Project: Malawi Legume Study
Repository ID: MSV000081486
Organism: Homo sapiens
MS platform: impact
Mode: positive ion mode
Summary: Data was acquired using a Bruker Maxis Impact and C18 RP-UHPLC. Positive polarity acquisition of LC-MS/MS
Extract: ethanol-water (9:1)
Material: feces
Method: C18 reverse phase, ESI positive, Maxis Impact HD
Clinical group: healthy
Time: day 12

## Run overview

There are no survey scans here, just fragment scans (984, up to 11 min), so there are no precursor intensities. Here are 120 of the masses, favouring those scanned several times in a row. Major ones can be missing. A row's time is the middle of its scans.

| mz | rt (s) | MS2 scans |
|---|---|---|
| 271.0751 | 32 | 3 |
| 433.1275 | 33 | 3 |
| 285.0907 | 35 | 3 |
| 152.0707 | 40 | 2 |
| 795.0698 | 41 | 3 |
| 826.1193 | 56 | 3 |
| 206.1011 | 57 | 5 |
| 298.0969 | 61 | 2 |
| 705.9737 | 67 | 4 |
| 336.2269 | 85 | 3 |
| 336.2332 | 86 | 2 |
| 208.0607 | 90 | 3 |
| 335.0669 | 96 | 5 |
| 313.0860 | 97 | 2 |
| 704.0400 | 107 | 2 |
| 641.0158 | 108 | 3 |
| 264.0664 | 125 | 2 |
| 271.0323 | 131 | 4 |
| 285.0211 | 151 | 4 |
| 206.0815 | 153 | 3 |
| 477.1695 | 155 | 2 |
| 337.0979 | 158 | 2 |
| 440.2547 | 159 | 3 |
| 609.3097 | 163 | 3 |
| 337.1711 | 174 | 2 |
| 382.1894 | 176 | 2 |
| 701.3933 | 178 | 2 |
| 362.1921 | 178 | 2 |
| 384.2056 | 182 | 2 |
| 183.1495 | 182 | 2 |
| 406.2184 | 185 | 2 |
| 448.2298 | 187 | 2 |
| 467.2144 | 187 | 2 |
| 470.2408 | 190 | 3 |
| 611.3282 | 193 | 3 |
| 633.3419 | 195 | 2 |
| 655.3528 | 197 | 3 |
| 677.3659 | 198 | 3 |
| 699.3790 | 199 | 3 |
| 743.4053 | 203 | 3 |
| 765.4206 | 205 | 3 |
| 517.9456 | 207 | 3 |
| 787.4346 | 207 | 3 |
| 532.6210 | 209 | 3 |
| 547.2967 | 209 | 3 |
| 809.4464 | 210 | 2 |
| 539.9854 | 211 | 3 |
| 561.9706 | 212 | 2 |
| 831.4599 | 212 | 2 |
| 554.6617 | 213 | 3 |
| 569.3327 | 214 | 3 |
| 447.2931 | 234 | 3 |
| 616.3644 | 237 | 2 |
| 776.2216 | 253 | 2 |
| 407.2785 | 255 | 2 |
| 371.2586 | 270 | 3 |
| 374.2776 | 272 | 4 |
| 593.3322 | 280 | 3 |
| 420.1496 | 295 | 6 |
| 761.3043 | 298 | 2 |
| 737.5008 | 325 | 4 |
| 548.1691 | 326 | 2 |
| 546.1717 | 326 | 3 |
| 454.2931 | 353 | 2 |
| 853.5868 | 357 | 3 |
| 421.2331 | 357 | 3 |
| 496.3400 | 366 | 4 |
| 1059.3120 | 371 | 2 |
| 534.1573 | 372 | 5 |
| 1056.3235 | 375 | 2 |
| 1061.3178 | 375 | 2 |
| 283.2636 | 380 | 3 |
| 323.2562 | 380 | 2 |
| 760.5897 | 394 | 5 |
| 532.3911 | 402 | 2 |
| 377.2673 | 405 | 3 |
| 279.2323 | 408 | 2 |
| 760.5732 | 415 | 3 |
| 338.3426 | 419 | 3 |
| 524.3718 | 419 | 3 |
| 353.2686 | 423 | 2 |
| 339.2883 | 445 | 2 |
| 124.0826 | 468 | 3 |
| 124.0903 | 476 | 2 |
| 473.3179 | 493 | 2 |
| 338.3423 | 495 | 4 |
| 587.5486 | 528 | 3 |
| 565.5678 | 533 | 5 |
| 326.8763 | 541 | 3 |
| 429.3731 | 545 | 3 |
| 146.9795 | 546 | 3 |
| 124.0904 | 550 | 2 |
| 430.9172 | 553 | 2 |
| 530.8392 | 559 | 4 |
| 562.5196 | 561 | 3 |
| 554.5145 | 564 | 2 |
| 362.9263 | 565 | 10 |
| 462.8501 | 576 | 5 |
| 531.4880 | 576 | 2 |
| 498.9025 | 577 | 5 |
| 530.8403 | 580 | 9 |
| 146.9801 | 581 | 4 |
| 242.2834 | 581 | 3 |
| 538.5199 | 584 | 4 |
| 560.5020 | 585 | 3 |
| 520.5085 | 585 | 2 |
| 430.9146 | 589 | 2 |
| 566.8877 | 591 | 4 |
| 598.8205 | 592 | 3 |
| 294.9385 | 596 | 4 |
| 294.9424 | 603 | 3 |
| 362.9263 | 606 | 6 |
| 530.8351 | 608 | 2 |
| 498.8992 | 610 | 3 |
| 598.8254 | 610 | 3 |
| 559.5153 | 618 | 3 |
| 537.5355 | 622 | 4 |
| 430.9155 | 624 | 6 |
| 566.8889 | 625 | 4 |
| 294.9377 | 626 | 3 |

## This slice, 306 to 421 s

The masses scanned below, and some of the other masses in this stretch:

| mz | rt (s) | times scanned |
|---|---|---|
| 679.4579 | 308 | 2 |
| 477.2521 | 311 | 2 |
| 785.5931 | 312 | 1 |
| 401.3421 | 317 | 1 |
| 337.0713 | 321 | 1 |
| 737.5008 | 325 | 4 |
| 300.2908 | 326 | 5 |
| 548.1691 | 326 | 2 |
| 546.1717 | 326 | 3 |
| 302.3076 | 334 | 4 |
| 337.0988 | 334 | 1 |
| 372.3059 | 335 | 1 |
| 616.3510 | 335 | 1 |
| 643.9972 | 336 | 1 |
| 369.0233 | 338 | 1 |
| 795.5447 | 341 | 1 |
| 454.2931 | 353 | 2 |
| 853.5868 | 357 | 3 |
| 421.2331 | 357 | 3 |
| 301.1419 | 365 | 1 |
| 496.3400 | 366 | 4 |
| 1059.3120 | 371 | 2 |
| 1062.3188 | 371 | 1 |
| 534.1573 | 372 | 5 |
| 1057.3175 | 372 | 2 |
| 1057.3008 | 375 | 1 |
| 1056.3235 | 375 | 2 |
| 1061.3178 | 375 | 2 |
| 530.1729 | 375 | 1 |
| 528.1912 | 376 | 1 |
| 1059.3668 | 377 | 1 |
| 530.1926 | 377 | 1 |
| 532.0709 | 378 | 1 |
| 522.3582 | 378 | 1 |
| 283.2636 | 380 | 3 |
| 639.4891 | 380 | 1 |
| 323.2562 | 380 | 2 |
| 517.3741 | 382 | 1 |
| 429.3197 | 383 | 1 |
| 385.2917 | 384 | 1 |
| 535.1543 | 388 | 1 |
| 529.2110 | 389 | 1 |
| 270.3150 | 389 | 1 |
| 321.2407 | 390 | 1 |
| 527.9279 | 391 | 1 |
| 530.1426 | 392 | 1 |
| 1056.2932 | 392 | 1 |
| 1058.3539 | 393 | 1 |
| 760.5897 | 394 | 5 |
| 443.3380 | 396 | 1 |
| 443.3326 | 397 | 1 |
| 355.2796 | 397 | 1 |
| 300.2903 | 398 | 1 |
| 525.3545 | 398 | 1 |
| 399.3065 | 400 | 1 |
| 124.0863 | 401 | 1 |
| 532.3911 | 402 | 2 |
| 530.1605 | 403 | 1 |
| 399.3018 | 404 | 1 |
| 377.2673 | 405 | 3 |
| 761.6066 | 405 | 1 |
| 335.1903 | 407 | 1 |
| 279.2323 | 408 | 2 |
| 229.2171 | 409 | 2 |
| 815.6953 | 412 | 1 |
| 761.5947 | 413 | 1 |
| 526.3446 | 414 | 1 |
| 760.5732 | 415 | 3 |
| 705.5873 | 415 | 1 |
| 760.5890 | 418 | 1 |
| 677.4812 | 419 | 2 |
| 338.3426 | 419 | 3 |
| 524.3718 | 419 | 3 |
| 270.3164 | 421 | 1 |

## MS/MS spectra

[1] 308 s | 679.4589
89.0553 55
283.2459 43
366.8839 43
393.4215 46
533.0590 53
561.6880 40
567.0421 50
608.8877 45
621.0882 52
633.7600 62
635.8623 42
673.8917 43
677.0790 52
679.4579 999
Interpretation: Tentative composition C33H68NaO12+. This ion alone may not settle the call.

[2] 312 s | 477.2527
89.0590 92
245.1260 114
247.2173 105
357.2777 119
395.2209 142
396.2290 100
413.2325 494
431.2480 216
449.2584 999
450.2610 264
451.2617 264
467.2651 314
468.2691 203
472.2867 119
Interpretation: Mass differences fit CO to 449.2584, CH2O2 to 431.2480. Low-mass fragments fit 89.0590 C4H9O2+.

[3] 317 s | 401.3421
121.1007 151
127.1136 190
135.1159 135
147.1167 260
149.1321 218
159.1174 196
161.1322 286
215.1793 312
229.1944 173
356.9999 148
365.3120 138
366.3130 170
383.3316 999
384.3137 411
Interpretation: Assigned product ions: 383.3316 C27H43O+, 215.1793 C16H23+, 161.1322 C12H17+, 159.1174 C12H15+, 149.1321 C11H17+, 147.1167 C11H15+. The ion is C27H45O2+. Confidence 0.98.

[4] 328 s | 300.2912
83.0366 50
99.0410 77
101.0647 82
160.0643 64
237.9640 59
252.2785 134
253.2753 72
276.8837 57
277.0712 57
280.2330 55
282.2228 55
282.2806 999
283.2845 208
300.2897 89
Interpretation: Mass differences fit H2O to 282.2806. Ion C18H38NO2+, likely [M+H]+ of C18H37NO2; structure open. Confidence 0.82.

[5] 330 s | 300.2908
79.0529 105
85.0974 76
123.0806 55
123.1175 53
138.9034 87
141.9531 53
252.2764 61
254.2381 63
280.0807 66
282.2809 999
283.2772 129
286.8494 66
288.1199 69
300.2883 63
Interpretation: Mass differences fit H2O to 282.2809. Fragments: 282.2809 C18H36NO+, 123.1175 C9H15+, 123.0806 C8H11O+. Ion C18H38NO2+, likely [M+H]+ of C18H37NO2; structure open. Confidence 0.82.

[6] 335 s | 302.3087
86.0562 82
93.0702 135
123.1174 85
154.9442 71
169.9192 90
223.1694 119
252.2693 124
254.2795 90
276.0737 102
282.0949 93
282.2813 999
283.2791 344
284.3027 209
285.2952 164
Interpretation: Low-mass fragments fit 93.0702 C7H9+.

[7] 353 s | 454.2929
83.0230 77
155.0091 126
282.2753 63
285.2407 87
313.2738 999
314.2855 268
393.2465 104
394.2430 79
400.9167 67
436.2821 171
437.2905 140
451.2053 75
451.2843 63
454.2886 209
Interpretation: Fragment formulas: 436.2821 C21H43NO6P+, 313.2738 C19H37O3+, 285.2407 C17H33O3+. Fragments are those of a lysophosphatidylethanolamine. Mass fits LPE 16:0, C21H44NO7P, as [M+H]+.

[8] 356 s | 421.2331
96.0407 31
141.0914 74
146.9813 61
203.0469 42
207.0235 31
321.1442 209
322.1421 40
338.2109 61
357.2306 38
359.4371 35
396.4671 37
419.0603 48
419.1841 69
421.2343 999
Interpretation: Fragments: 321.1442 C12H27NaO6P+, 146.9813 C2H5NaO4P+, 141.0914 C8H13O2+. [M+Na]+ of C18H39O7P; best candidate, uncertain: Tri(butoxyethyl)phosphate, CCCCOCCOP(=O)(OCCOCCCC)OCCOCCCC.

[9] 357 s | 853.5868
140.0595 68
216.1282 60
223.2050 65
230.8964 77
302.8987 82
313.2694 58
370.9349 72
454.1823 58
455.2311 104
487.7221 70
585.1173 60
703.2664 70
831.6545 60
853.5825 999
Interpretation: The ion is C42H86NaO15+. This ion alone may not settle the call.

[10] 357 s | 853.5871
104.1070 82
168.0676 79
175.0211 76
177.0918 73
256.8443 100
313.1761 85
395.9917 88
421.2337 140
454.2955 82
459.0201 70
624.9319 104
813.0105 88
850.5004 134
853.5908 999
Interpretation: The ion is C42H86NaO15+. This ion alone may not settle the call.

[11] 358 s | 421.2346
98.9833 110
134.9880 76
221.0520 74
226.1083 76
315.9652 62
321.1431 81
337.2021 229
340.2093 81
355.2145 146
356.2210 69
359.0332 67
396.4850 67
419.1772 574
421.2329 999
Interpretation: The ion is C18H39NaO7P+. This scan alone may not settle the call.

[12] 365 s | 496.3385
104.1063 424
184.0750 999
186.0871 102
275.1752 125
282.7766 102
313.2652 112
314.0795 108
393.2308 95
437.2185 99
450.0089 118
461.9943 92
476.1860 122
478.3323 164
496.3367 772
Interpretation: Peaks explained: 184.0750 C12H10NO+, 104.1063 C5H14NO+. Fragments are those of a lysophosphatidylcholine. Mass fits LPC 16:0, C24H50NO7P, as [M+H]+. Branching and the place of the chain on the backbone are not determined.

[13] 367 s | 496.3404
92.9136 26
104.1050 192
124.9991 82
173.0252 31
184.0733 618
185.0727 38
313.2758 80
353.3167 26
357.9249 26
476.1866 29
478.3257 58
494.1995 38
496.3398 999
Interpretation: The ion is C24H51NO7P+. This scan alone may not settle the call. Confidence 0.98.

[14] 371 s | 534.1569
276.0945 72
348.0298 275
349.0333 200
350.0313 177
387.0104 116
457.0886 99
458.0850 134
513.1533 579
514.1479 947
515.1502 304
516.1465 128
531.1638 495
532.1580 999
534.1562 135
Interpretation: Mass differences fit H2O to 516.1465, HF to 514.1479.

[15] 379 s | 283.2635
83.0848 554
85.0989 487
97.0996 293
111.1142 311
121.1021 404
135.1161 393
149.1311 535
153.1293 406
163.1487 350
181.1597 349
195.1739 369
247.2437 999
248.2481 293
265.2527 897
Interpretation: Assigned product ions: 265.2527 C18H33O+, 247.2437 C18H31+, 195.1739 C13H23O+, 135.1161 C10H15+, 121.1021 C9H13+, 83.0848 C6H11+. The ion is C18H35O2+. Confidence 1.00.

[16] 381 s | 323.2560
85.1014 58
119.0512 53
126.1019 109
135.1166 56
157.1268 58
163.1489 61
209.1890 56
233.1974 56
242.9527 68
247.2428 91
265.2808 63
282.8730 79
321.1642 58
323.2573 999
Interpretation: Tentative composition C20H35O3+. This scan alone may not settle the call.

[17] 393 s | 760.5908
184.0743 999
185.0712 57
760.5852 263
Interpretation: Tentative composition C42H83NO8P+. Confidence 0.79.

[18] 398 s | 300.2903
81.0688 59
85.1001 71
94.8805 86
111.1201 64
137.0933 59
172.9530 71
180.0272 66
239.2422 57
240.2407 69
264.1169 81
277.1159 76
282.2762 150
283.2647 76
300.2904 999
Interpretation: Mass differences fit NH3 to 283.2647. Assigned product ions: 283.2647 C18H35O2+, 85.1001 C6H13+, 81.0688 C6H9+. The ion is C18H38NO2+.

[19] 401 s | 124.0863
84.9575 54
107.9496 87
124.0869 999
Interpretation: The ion is C6H10N3+. This scan alone may not settle the call.

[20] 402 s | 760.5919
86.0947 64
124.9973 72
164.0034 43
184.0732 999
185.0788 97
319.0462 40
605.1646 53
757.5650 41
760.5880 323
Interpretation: Tentative composition C42H83NO8P+. This scan alone may not settle the call. Confidence 0.76.

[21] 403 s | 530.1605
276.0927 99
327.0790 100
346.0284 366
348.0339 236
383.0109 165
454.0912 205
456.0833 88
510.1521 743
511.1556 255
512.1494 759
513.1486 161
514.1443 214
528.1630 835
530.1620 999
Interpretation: Mass differences fit H2O to 512.1494, HF to 510.1521, C8H13NO5 to 327.0790.

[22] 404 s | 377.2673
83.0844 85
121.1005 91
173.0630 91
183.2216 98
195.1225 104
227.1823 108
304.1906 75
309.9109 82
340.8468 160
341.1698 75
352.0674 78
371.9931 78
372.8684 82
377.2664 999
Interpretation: Tentative composition C21H38NaO4+. This scan alone may not settle the call.

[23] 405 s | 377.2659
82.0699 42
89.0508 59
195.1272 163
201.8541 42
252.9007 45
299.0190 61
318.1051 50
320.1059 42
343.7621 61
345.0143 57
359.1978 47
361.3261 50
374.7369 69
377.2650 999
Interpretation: Tentative composition C21H38NaO4+. This scan alone may not settle the call.

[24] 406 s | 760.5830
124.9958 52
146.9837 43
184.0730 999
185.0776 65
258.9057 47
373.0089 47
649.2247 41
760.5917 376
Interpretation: Probably PC 34:1, C42H82NO8P, as [M+H]+. Confidence 0.74.

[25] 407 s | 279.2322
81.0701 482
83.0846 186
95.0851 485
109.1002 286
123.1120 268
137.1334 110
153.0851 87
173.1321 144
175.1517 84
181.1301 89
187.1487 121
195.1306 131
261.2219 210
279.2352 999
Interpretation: Mass differences fit H2O to 261.2219. Ranked ion formulas (unconfirmed): C18H31O2+, score 0.93. Under C18H31O2+: peaks explained: 95.0851 C7H11+, 81.0701 C6H9+.

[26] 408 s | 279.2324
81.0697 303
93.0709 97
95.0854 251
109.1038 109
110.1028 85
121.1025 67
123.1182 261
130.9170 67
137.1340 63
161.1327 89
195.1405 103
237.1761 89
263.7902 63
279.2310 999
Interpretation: Fragments: 95.0854 C7H11+, 81.0697 C6H9+. The ion is C18H31O2+.

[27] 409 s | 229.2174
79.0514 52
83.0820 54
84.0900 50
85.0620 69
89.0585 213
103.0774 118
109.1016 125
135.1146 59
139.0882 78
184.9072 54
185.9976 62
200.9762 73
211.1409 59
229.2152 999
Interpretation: Ion C14H29O2+, likely [M+H]+ of C14H28O2; structure open.

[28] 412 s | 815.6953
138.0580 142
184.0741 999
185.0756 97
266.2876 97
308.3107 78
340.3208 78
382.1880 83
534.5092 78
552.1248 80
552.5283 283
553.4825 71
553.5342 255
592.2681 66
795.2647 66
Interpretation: Fragment formulas: 340.3208 C21H42NO2+, 184.0741 C5H15NO4P+. A weak lead: SM 42:1;O2, C47H95N2O6P, [M+H]+. Confidence 0.57.

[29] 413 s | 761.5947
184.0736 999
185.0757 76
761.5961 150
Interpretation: A weak lead: SM 40:5;O2, C45H83N2O6P, [M+H-H2O]+. Confidence 0.58.

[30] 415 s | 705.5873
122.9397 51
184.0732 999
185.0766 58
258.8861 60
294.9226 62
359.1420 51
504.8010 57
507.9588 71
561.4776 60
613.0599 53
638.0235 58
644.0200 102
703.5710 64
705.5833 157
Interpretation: Level 3: SM 34:0;O2 | C39H81N2O6P | [M+H]+. Only the total of carbons and double bonds is known.

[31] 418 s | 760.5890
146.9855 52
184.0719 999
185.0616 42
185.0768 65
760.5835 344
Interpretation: The ion is C42H83NO8P+. Confidence 0.92. Class: Glycerophospholipids. This scan alone may not settle the call.

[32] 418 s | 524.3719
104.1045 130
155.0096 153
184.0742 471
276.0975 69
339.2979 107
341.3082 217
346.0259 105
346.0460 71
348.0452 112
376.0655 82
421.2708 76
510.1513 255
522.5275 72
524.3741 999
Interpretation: Peaks explained: 421.2708 C21H42O6P+, 276.0975 C11H19NO5P+, 184.0742 C5H15NO4P+, 155.0096 C3H8O5P+. The ion is C26H55NO7P+.

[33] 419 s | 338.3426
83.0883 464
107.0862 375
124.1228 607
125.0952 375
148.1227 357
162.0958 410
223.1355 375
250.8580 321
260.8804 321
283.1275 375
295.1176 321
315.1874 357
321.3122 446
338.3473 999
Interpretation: Tentative composition C22H44NO+. This scan alone may not settle the call.

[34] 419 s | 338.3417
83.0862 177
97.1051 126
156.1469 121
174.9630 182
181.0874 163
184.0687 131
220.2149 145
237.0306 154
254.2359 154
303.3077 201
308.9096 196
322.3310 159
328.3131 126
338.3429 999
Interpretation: Tentative composition C22H44NO+.

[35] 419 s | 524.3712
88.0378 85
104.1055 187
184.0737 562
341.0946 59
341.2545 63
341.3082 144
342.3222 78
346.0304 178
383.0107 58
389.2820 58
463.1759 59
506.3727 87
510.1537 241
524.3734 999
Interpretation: Assigned ions: 389.2820 C21H42O4P+, 184.0737 C5H15NO4P+. The ion is C26H55NO7P+.

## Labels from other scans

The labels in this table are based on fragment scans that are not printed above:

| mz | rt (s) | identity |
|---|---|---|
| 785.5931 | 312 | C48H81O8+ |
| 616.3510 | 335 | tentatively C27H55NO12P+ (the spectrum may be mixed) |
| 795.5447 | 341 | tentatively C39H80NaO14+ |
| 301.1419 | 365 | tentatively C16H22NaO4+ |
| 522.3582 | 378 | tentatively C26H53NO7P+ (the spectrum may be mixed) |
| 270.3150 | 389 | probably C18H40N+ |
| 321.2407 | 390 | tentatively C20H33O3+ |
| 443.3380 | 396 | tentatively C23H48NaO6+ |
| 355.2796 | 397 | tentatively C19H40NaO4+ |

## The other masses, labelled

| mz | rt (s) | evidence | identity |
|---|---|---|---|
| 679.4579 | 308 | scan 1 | tentatively C33H68NaO12+ |
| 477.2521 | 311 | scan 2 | unknown |
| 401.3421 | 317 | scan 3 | C27H45O2+ |
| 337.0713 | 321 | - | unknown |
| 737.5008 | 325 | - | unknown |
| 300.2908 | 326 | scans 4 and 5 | probably C18H37NO2 [M+H]+ |
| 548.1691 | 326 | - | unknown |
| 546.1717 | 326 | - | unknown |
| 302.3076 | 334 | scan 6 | unknown |
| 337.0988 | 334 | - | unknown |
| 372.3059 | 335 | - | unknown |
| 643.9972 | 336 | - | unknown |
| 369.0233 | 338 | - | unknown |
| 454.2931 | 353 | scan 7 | LPE 16:0, C21H44NO7P [M+H]+ |
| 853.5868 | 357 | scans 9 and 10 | probably C42H86NaO15+ |
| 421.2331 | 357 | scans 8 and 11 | tentatively Tri(butoxyethyl)phosphate, C18H39O7P [M+Na]+, usually a lab contaminant |
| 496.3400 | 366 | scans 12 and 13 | LPC 16:0, C24H50NO7P [M+H]+ |
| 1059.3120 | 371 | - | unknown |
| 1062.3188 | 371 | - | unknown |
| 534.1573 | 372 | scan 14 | unknown |
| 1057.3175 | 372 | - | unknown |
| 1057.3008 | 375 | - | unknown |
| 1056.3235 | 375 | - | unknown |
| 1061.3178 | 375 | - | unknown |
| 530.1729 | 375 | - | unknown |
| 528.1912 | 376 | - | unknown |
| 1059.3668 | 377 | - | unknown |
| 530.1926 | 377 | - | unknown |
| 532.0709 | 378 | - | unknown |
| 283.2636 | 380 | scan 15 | C18H35O2+ |
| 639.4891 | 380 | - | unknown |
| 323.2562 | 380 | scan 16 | tentatively C20H35O3+ |
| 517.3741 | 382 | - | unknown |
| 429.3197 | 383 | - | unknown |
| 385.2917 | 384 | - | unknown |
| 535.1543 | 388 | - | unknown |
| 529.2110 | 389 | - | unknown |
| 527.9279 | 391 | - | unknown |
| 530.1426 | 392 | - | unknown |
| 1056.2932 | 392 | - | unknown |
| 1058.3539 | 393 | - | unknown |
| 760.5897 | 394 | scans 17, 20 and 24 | likely PC 34:1, C42H82NO8P [M+H]+ |
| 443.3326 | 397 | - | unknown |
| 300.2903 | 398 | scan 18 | probably C18H38NO2+ |
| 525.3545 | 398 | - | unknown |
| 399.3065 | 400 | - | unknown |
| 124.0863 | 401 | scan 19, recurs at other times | probably C6H10N3+ (perhaps background, or a peak's tail) |
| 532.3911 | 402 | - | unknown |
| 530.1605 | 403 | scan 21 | unknown |
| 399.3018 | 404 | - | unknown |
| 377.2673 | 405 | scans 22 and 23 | tentatively C21H38NaO4+ |
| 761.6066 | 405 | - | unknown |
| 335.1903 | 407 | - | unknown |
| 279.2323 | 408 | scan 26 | probably C18H31O2+ |
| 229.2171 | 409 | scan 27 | probably C14H28O2 [M+H]+ |
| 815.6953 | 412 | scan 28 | tentatively SM 42:1;O2, C47H95N2O6P [M+H]+ |
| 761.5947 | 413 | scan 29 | tentatively SM 40:5;O2, C45H83N2O6P [M+H-H2O]+ |
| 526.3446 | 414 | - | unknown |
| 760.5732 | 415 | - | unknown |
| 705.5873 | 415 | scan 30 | SM 34:0;O2, C39H81N2O6P [M+H]+ |
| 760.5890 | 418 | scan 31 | probably C42H83NO8P+ |
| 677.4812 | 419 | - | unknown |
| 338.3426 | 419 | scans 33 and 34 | tentatively C22H44NO+ |
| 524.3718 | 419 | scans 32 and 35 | probably C26H55NO7P+ |
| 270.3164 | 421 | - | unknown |